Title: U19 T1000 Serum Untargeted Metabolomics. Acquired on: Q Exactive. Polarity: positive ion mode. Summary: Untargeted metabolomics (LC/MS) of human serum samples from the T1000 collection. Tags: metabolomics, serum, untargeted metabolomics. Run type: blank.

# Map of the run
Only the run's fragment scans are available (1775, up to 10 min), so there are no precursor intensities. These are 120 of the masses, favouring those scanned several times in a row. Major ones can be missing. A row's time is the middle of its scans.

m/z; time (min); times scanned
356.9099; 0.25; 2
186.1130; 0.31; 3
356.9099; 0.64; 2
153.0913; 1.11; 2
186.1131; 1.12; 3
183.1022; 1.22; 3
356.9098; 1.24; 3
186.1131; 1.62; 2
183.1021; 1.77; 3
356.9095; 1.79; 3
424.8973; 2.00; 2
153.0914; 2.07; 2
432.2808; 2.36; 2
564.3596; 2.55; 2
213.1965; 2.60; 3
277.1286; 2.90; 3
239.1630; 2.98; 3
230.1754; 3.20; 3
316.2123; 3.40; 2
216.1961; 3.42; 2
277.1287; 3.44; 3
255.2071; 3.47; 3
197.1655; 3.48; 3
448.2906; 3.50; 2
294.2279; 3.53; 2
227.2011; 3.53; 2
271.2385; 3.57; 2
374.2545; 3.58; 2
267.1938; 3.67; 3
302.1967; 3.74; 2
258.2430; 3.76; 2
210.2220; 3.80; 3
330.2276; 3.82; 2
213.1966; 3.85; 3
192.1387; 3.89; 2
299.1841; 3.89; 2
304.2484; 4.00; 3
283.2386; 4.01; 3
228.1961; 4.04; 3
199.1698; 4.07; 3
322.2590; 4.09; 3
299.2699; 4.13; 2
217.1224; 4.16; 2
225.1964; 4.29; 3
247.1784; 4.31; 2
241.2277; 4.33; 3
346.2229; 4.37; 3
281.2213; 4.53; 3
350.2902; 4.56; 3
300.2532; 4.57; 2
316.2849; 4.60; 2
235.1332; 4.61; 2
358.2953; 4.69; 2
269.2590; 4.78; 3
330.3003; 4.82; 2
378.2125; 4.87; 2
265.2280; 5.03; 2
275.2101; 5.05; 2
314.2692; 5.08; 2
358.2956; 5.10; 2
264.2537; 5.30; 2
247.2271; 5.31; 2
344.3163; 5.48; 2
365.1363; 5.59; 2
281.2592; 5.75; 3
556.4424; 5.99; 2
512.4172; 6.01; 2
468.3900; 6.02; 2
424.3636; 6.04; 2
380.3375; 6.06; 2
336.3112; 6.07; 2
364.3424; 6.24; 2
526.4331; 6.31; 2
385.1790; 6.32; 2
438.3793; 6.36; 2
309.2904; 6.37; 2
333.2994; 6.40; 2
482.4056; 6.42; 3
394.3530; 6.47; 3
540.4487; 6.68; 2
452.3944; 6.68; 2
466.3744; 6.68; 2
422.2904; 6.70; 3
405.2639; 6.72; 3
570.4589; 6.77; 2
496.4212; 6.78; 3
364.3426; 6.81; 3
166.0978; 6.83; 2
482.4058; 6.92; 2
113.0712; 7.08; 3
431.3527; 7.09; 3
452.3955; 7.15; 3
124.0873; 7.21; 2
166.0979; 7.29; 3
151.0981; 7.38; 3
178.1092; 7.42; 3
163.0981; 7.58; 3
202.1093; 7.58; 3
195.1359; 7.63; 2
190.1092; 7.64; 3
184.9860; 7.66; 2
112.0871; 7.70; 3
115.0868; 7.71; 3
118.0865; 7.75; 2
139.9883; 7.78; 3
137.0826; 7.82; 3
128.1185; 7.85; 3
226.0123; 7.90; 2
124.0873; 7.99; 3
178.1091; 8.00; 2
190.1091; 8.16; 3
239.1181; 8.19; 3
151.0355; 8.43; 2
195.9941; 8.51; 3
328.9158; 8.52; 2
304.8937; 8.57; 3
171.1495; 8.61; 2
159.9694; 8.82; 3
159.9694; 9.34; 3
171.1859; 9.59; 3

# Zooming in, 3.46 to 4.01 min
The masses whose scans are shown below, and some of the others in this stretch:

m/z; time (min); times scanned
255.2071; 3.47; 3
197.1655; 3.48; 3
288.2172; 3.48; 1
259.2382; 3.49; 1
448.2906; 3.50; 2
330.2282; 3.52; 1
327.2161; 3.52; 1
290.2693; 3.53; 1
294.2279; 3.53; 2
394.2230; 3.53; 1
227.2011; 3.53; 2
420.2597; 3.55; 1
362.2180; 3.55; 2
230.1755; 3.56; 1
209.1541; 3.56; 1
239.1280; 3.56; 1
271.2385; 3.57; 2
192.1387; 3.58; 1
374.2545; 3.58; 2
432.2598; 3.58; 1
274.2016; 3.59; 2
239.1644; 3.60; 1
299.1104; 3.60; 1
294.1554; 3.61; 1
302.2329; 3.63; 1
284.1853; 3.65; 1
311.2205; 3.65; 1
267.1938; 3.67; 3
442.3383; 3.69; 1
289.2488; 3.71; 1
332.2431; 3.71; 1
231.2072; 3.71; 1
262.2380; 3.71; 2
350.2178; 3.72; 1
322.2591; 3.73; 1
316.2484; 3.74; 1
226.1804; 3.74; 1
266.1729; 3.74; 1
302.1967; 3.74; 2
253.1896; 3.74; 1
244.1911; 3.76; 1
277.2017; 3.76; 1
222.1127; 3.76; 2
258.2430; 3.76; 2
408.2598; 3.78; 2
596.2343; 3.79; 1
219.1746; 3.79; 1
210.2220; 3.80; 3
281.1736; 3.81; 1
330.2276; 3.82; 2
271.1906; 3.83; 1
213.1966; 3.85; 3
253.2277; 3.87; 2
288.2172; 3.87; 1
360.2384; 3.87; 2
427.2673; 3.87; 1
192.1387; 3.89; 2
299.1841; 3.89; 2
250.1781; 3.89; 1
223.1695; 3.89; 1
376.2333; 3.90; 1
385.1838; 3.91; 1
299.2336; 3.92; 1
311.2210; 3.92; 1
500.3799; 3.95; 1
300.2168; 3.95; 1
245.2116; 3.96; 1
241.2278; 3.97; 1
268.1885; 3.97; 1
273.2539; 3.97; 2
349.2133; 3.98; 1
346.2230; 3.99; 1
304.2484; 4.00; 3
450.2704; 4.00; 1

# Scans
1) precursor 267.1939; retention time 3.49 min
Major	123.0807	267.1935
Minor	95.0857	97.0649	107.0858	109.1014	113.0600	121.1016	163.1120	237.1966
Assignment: Fragments with one fitting formula: 163.1120 C11H15O+, 121.1016 C9H13+, 113.0600 C6H9O2+, 109.1014 C8H13+, 107.0858 C8H11+, 97.0649 C6H9O+, 95.0857 C7H11+.

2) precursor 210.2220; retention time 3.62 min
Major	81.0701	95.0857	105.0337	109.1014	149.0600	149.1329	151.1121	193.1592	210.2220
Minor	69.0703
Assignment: Ion formula probably C14H28N+. This ion alone may not settle the call.

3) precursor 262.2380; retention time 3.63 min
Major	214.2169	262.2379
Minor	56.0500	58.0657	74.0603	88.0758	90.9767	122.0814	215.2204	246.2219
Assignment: Ion formula probably C14H32NO3+.
Fragment ions: 262.2379 precursor; 214.2169 C13H28NO+ loss of CH4O2; 122.0814 C4H12NO3+; 88.0758 C4H10NO+; 74.0603 C3H8NO+; 58.0657 C3H8N+; 56.0500 C3H6N+

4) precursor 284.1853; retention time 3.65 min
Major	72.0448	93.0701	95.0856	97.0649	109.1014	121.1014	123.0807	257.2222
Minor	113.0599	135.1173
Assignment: The ion is C15H26NO4+. This ion alone may not settle the call.
Fragment ions: 135.1173 C10H15+; 121.1014 C9H13+; 113.0599 C6H9O2+; 109.1014 C8H13+; 97.0649 C6H9O+; 95.0856 C7H11+; 93.0701 C7H9+; 72.0448 C3H6NO+

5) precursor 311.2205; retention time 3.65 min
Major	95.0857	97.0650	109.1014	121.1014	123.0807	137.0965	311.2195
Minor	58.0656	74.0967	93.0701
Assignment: Fragments with one fitting formula: 137.0965 C9H13O+, 121.1014 C9H13+, 109.1014 C8H13+, 97.0650 C6H9O+, 95.0857 C7H11+, 93.0701 C7H9+, 74.0967 C4H12N+, 58.0656 C3H8N+.

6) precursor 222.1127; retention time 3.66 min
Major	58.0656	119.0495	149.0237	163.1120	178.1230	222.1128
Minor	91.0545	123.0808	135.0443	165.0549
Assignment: The ion is C12H16NO3+. This scan alone may not settle the call.
Fragment ions: 222.1128 precursor; 178.1230 C11H16NO+ loss of CO2; 165.0549 C9H9O3+ loss of C3H7N; 163.1120 C11H15O+ loss of CHNO2; 149.0237 C8H5O3+ loss of C4H11N; 135.0443 C8H7O2+ loss of C4H9NO; 119.0495 C8H7O+; 91.0545 C7H7+; 58.0656 C3H8N+

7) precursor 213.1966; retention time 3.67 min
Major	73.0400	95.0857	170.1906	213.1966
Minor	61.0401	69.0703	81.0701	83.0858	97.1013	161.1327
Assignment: The ion is C12H25N2O+.
Fragment ions: 213.1966 precursor; 170.1906 C11H24N+ loss of HNCO; 97.1013 C7H13+; 95.0857 C7H11+; 83.0858 C6H11+; 81.0701 C6H9+; 73.0400 C2H5N2O+; 69.0703 C5H9+

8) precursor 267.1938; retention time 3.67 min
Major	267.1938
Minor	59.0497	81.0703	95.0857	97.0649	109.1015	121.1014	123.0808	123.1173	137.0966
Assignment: Ion formula probably C14H28NaO3+.
Fragment ions: 267.1938 precursor; 137.0966 C9H13O+; 123.1173 C9H15+; 121.1014 C9H13+; 109.1015 C8H13+; 97.0649 C6H9O+; 95.0857 C7H11+; 81.0703 C6H9+; 59.0497 C3H7O+

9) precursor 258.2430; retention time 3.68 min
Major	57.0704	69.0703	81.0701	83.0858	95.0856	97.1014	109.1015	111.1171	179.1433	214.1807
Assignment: The ion is C15H32NO2+.
Fragment ions: 214.1807 C12H24NO2+ loss of C3H8; 111.1171 C8H15+; 109.1015 C8H13+; 97.1014 C7H13+; 95.0856 C7H11+; 83.0858 C6H11+; 81.0701 C6H9+; 69.0703 C5H9+; 57.0704 C4H9+

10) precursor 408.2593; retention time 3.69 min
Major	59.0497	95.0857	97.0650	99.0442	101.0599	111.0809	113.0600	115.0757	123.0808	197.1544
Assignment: C19H38NO8+; most likely C19H34O8 as [M+NH4]+. No structure assigned.
Fragment ions: 197.1544 C12H21O2+; 115.0757 C6H11O2+; 113.0600 C6H9O2+; 111.0809 C7H11O+; 101.0599 C5H9O2+; 99.0442 C5H7O2+; 97.0650 C6H9O+; 95.0857 C7H11+; 59.0497 C3H7O+

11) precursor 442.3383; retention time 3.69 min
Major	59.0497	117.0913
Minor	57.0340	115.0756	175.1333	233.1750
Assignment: Likely PPG (7), CC(O)COC(C)COC(C)COC(C)COC(C)COC(C)COC(C)CO (C21H44O8, [M+NH4]+).
Fragment ions: 233.1750 C12H25O4+; 175.1333 C9H19O3+; 117.0913 C6H13O2+; 115.0756 C6H11O2+; 59.0497 C3H7O+; 57.0340 C3H5O+
Candidates for C21H44O8 [M+NH4]+, with the chance of each: PPG (7), CC(O)COC(C)COC(C)COC(C)COC(C)COC(C)COC(C)CO, p=86%; CC(O)COCC(C)OCC(C)OCC(C)OCC(C)OCC(C)OCC(C)O, p=3%; not listed, p=11%

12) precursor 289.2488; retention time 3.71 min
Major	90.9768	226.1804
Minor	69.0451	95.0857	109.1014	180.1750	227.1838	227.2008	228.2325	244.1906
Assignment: Ion formula probably C15H33N2O3+.
Fragment ions: 244.1906 C13H26NO3+ loss of C2H7N; 228.2325 C14H30NO+ loss of CH3NO2; 227.2008 C14H27O2+ loss of CH6N2O; 226.1804 C13H24NO2+; 180.1750 C12H22N+; 109.1014 C8H13+; 95.0857 C7H11+; 69.0451 C3H5N2+
Candidates for C15H29NO3 [M+NH4]+, with the chance of each: CCNC(=O)CCCCCCCCCCCC(=O)O (in silico), p=4%; Gly-C13:0, CCCCCCCCCCCCC(=O)NCC(=O)O, p=4%; CN(C)C(=O)CCCCCCCCCCCC(=O)O (in silico), p=3%; not listed, p=89%

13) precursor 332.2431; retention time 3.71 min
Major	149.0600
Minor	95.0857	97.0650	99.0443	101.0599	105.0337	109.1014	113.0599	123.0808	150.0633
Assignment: Ion formula probably C17H34NO5+. This ion alone may not settle the call.
Fragment ions: 149.0600 C9H9O2+; 113.0599 C6H9O2+; 109.1014 C8H13+; 105.0337 C7H5O+; 101.0599 C5H9O2+; 99.0443 C5H7O2+; 97.0650 C6H9O+; 95.0857 C7H11+

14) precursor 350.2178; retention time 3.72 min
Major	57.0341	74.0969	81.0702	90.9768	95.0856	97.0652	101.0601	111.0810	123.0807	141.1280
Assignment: Ion formula probably C16H32NO7+.
Fragment ions: 141.1280 C9H17O+; 111.0810 C7H11O+; 101.0601 C5H9O2+; 97.0652 C6H9O+; 95.0856 C7H11+; 81.0702 C6H9+; 57.0341 C3H5O+

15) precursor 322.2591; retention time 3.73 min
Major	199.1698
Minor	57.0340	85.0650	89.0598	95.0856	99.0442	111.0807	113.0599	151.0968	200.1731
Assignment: The ion is C16H36NO5+. Some main peaks are unassigned, so the spectrum may be mixed.

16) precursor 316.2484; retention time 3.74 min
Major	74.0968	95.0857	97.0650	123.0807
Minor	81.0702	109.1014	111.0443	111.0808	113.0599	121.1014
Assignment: Ion formula probably C17H34NO4+.
Fragment ions: 121.1014 C9H13+; 113.0599 C6H9O2+; 111.0808 C7H11O+; 111.0443 C6H7O2+; 109.1014 C8H13+; 97.0650 C6H9O+; 95.0857 C7H11+; 81.0702 C6H9+

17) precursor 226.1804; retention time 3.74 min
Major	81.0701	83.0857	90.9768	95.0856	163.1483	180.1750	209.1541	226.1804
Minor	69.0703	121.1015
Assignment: Ion formula probably C13H24NO2+.
Fragment ions: 226.1804 precursor; 209.1541 C13H21O2+ loss of NH3; 180.1750 C12H22N+ loss of CH2O2; 163.1483 C12H19+ loss of CH5NO2; 121.1015 C9H13+; 95.0856 C7H11+; 83.0857 C6H11+; 81.0701 C6H9+; 69.0703 C5H9+

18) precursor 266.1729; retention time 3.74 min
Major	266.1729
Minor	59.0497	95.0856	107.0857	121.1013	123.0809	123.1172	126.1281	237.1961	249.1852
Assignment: Fragments with one fitting formula: 126.1281 C8H16N+, 123.1172 C9H15+, 95.0856 C7H11+, 59.0497 C3H7O+.

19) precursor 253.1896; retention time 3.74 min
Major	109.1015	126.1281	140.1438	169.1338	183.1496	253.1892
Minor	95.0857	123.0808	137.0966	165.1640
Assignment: C12H26N2NaO2+; most likely C12H26N2O2 as [M+Na]+. No structure assigned. This ion alone may not settle the call.
Fragment ions: 253.1892 precursor; 183.1496 C10H19N2O+; 169.1338 C9H17N2O+; 165.1640 C12H21+; 140.1438 C9H18N+; 137.0966 C9H13O+; 126.1281 C8H16N+; 109.1015 C8H13+; 95.0857 C7H11+

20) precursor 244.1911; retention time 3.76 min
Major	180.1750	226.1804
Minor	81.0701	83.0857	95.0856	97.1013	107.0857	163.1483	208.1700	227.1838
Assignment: C13H26NO3+; most likely C13H25NO3 as [M+H]+. No structure assigned.
Fragment ions: 226.1804 C13H24NO2+ loss of H2O; 208.1700 C13H22NO+ loss of 2 H2O; 180.1750 C12H22N+ loss of CH2O2 + H2O; 163.1483 C12H19+; 107.0857 C8H11+; 97.1013 C7H13+; 95.0856 C7H11+; 83.0857 C6H11+; 81.0701 C6H9+
Candidates for C13H25NO3 [M+H]+, with the chance of each: 13-amino-13-oxotridecanoic acid, NC(=O)CCCCCCCCCCCC(=O)O (in silico), p=21%; not listed, p=79%

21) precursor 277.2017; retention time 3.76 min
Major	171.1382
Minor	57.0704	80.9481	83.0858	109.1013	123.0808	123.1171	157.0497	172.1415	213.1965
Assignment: Tentatively 2-[2-(2-hydroxyethoxy)ethoxy]ethyl octanoate, CCCCCCCC(=O)OCCOCCOCCO (C14H28O5, [M+H]+).
Fragment ions: 171.1382 C10H19O2+; 123.1171 C9H15+; 109.1013 C8H13+; 83.0858 C6H11+; 57.0704 C4H9+
Candidates for C14H28O5 [M+H]+, with the chance of each: 2-[2-(2-hydroxyethoxy)ethoxy]ethyl octanoate, CCCCCCCC(=O)OCCOCCOCCO, p=60%; not listed, p=40%

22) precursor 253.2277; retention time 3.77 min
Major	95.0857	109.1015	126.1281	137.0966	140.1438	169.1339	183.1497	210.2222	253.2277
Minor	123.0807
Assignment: Ion formula probably C15H29N2O+. The call may need more than this one scan.
Fragment ions: 253.2277 precursor; 210.2222 C14H28N+ loss of HNCO; 183.1497 C10H19N2O+ loss of C5H10; 169.1339 C9H17N2O+ loss of C6H12; 140.1438 C9H18N+; 137.0966 C9H13O+; 126.1281 C8H16N+; 109.1015 C8H13+; 95.0857 C7H11+

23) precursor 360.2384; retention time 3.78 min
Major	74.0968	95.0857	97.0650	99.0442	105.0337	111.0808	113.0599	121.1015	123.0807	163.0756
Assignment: Ion formula probably C18H34NO6+. This scan alone may not settle the call.
Fragment ions: 163.0756 C10H11O2+; 121.1015 C9H13+; 113.0599 C6H9O2+; 111.0808 C7H11O+; 105.0337 C7H5O+; 99.0442 C5H7O2+; 97.0650 C6H9O+; 95.0857 C7H11+

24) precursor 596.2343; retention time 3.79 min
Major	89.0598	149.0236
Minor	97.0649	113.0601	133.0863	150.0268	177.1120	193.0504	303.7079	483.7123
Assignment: C28H38NO13+; most likely C28H34O13 as [M+NH4]+. No structure assigned.
Fragment ions: 193.0504 C10H9O4+; 177.1120 C8H17O4+; 149.0236 C8H5O3+; 133.0863 C6H13O3+; 113.0601 C6H9O2+; 97.0649 C6H9O+; 89.0598 C4H9O2+
Candidates for C28H34O13 [M+NH4]+, with the chance of each: O=C(OCCOCCO)c1ccccc1C(=O)OCCOCCOC(=O)c1ccccc1C(=O)OCCOCCO, p=26%; not listed, p=74%

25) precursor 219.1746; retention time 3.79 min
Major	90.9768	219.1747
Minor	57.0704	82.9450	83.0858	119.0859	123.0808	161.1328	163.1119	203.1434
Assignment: The ion is C15H23O+. This scan alone may not settle the call.
Fragment ions: 219.1747 precursor; 203.1434 C14H19O+ loss of CH4; 163.1119 C11H15O+ loss of C4H8; 161.1328 C12H17+ loss of C3H6O; 119.0859 C9H11+; 83.0858 C6H11+; 57.0704 C4H9+

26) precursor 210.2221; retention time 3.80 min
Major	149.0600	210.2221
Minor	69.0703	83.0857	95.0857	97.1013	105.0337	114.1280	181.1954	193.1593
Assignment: Ion formula probably C14H28N+. This ion alone may not settle the call.
Fragment ions: 210.2221 precursor; 181.1954 C13H25+ loss of CH3N; 114.1280 C7H16N+ loss of C7H12; 97.1013 C7H13+; 95.0857 C7H11+; 83.0857 C6H11+; 69.0703 C5H9+

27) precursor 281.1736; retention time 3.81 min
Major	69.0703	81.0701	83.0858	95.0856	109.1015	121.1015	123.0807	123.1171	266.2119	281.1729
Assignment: Fragments with one fitting formula: 123.1171 C9H15+, 121.1015 C9H13+, 109.1015 C8H13+, 95.0856 C7H11+, 83.0858 C6H11+, 81.0701 C6H9+, 69.0703 C5H9+.

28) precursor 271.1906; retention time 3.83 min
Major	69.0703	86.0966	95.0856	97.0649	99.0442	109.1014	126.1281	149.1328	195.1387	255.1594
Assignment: Fragments with one fitting formula: 149.1328 C11H17+, 126.1281 C8H16N+, 109.1014 C8H13+, 99.0442 C5H7O2+, 97.0649 C6H9O+, 95.0856 C7H11+, 86.0966 C5H12N+, 69.0703 C5H9+.

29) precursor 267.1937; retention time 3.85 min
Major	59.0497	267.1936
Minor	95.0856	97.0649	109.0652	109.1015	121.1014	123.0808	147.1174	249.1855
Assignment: Ion formula probably C14H28NaO3+.
Fragment ions: 267.1936 precursor; 147.1174 C11H15+; 121.1014 C9H13+; 109.1015 C8H13+; 109.0652 C7H9O+; 97.0649 C6H9O+; 95.0856 C7H11+; 59.0497 C3H7O+

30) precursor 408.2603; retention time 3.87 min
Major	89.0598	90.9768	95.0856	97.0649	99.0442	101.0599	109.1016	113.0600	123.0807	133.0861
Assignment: C19H38NO8+; most likely C19H34O8 as [M+NH4]+. No structure assigned. This scan alone may not settle the call.
Fragment ions: 133.0861 C6H13O3+; 113.0600 C6H9O2+; 109.1016 C8H13+; 101.0599 C5H9O2+; 99.0442 C5H7O2+; 97.0649 C6H9O+; 95.0856 C7H11+; 89.0598 C4H9O2+

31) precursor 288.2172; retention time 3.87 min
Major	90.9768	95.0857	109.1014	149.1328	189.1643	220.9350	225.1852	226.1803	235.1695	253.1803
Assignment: The ion is C15H30NO4+.
Fragment ions: 253.1803 C15H25O3+ loss of H2O + NH3; 235.1695 C15H23O2+ loss of 2 H2O + NH3; 226.1803 C13H24NO2+ loss of C2H6O2; 225.1852 C14H25O2+ loss of CH5NO2; 189.1643 C14H21+; 149.1328 C11H17+; 109.1014 C8H13+; 95.0857 C7H11+

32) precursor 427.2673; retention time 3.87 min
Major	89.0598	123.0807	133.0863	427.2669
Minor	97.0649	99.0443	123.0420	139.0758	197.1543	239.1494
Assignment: Fragments with one fitting formula: 133.0863 C6H13O3+, 99.0443 C5H7O2+, 97.0649 C6H9O+, 89.0598 C4H9O2+.

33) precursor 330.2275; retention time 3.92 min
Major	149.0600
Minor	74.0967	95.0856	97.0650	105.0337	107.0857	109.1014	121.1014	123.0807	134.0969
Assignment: C17H32NO5+; most likely C17H28O5 as [M+NH4]+. No structure assigned.
Fragment ions: 149.0600 C9H9O2+; 121.1014 C9H13+; 109.1014 C8H13+; 107.0857 C8H11+; 105.0337 C7H5O+; 97.0650 C6H9O+; 95.0856 C7H11+

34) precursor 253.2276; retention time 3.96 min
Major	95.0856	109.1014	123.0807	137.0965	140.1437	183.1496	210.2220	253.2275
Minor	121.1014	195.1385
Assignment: Ion formula probably C15H29N2O+. The call may need more than this one scan.
Fragment ions: 253.2275 precursor; 210.2220 C14H28N+ loss of HNCO; 183.1496 C10H19N2O+ loss of C5H10; 140.1437 C9H18N+; 137.0965 C9H13O+; 121.1014 C9H13+; 109.1014 C8H13+; 95.0856 C7H11+

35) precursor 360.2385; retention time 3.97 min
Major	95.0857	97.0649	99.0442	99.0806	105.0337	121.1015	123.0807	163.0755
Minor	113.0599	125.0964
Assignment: C18H34NO6+; most likely C18H30O6 as [M+NH4]+. No structure assigned. This scan alone may not settle the call.
Fragment ions: 163.0755 C10H11O2+; 125.0964 C8H13O+; 121.1015 C9H13+; 113.0599 C6H9O2+; 105.0337 C7H5O+; 99.0806 C6H11O+; 99.0442 C5H7O2+; 97.0649 C6H9O+; 95.0857 C7H11+

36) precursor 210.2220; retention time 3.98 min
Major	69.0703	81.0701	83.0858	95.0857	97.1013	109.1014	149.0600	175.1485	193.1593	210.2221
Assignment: Ion formula probably C14H28N+. The call may need more than this one scan.
Fragment ions: 210.2221 precursor; 109.1014 C8H13+; 97.1013 C7H13+; 95.0857 C7H11+; 83.0858 C6H11+; 81.0701 C6H9+; 69.0703 C5H9+

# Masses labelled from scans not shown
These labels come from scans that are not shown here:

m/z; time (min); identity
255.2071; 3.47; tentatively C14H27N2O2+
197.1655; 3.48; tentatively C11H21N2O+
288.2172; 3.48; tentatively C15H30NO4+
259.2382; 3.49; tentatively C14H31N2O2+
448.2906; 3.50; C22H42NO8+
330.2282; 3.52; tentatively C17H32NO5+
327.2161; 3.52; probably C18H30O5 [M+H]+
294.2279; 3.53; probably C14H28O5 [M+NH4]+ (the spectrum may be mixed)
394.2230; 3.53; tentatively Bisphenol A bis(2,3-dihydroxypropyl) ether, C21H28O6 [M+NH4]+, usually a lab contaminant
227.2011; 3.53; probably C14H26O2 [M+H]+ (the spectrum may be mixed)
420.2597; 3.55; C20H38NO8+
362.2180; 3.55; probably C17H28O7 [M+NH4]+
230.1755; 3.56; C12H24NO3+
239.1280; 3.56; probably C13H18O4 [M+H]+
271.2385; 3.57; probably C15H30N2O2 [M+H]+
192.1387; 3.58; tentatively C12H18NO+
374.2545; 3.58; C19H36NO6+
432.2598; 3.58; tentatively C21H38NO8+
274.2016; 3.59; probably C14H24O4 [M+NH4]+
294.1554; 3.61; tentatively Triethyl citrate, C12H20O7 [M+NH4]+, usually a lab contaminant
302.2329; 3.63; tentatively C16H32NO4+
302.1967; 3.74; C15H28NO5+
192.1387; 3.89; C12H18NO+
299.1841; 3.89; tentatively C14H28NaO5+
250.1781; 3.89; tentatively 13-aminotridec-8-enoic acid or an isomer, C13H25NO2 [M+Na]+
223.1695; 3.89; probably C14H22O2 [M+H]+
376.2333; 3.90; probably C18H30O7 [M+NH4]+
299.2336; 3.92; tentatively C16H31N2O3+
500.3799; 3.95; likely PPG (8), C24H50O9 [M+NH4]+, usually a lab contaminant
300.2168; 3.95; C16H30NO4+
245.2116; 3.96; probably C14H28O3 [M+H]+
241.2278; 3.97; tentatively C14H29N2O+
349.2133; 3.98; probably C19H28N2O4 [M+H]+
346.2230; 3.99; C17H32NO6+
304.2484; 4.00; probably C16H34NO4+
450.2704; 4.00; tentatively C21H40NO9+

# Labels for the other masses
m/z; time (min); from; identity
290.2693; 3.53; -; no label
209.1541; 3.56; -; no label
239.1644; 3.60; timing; probably [M+H-H2O]+ of the molecule that gives 274.2016 (C14H24O4)
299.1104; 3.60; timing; probably [M+Na]+ of the molecule that gives 294.1554 (tentatively Triethyl citrate), usually a lab contaminant
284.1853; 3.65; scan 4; probably C15H26NO4+
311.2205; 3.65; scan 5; no label
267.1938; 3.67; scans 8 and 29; tentatively C14H28NaO3+
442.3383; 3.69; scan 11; likely PPG (7), C21H44O8 [M+NH4]+, usually a lab contaminant
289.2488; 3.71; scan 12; tentatively C15H33N2O3+
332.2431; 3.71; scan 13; tentatively C17H34NO5+
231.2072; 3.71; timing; probably [M+H]+ of the molecule that gives 253.1896 (C12H26N2O2)
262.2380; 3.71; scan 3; tentatively C14H32NO3+
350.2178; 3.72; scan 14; tentatively C16H32NO7+
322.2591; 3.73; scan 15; probably C16H36NO5+ (the spectrum may be mixed)
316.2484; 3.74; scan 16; tentatively C17H34NO4+
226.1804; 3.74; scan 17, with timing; probably [M+H-H2O]+ of the molecule that gives 244.1911 (C13H25NO3)
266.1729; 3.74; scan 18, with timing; probably [M+Na]+ of the molecule that gives 244.1911 (C13H25NO3)
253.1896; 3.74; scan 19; probably C12H26N2O2 [M+Na]+
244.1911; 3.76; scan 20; probably C13H25NO3 [M+H]+
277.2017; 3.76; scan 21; tentatively 2-[2-(2-hydroxyethoxy)ethoxy]ethyl octanoate, C14H28O5 [M+H]+, usually a lab contaminant
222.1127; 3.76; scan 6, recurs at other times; probably C12H16NO3+ (perhaps background, or a peak's tail)
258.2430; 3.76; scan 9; C15H32NO2+
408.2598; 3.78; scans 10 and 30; probably C19H34O8 [M+NH4]+
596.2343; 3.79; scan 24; probably C28H34O13 [M+NH4]+
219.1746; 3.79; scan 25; probably C15H23O+
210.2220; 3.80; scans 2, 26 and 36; tentatively C14H28N+
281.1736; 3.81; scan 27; no label
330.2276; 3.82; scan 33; probably C17H28O5 [M+NH4]+
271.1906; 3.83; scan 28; no label
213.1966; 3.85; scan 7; C12H25N2O+
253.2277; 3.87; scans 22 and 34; tentatively C15H29N2O+
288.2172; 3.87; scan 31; C15H30NO4+
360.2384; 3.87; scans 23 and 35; probably C18H30O6 [M+NH4]+
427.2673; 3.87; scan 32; no label
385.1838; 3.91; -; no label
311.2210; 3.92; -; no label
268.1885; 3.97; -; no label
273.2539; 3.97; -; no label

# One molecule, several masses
- At 3.59 min, 2 masses probably come from one molecule, C14H24O4: 274.2016 [M+NH4]+ and 239.1644 [M+H-H2O]+.
- At 3.61 min, 2 masses probably come from one molecule, tentatively Triethyl citrate (C12H20O7), usually a lab contaminant: 294.1554 [M+NH4]+ and 299.1104 [M+Na]+.
- At 3.74 min, 2 masses probably come from one molecule, C12H26N2O2: 253.1896 [M+Na]+ and 231.2072 [M+H]+.
- At 3.76 min, 3 masses probably come from one molecule, C13H25NO3: 244.1911 [M+H]+, 266.1729 [M+Na]+ and 226.1804 [M+H-H2O]+.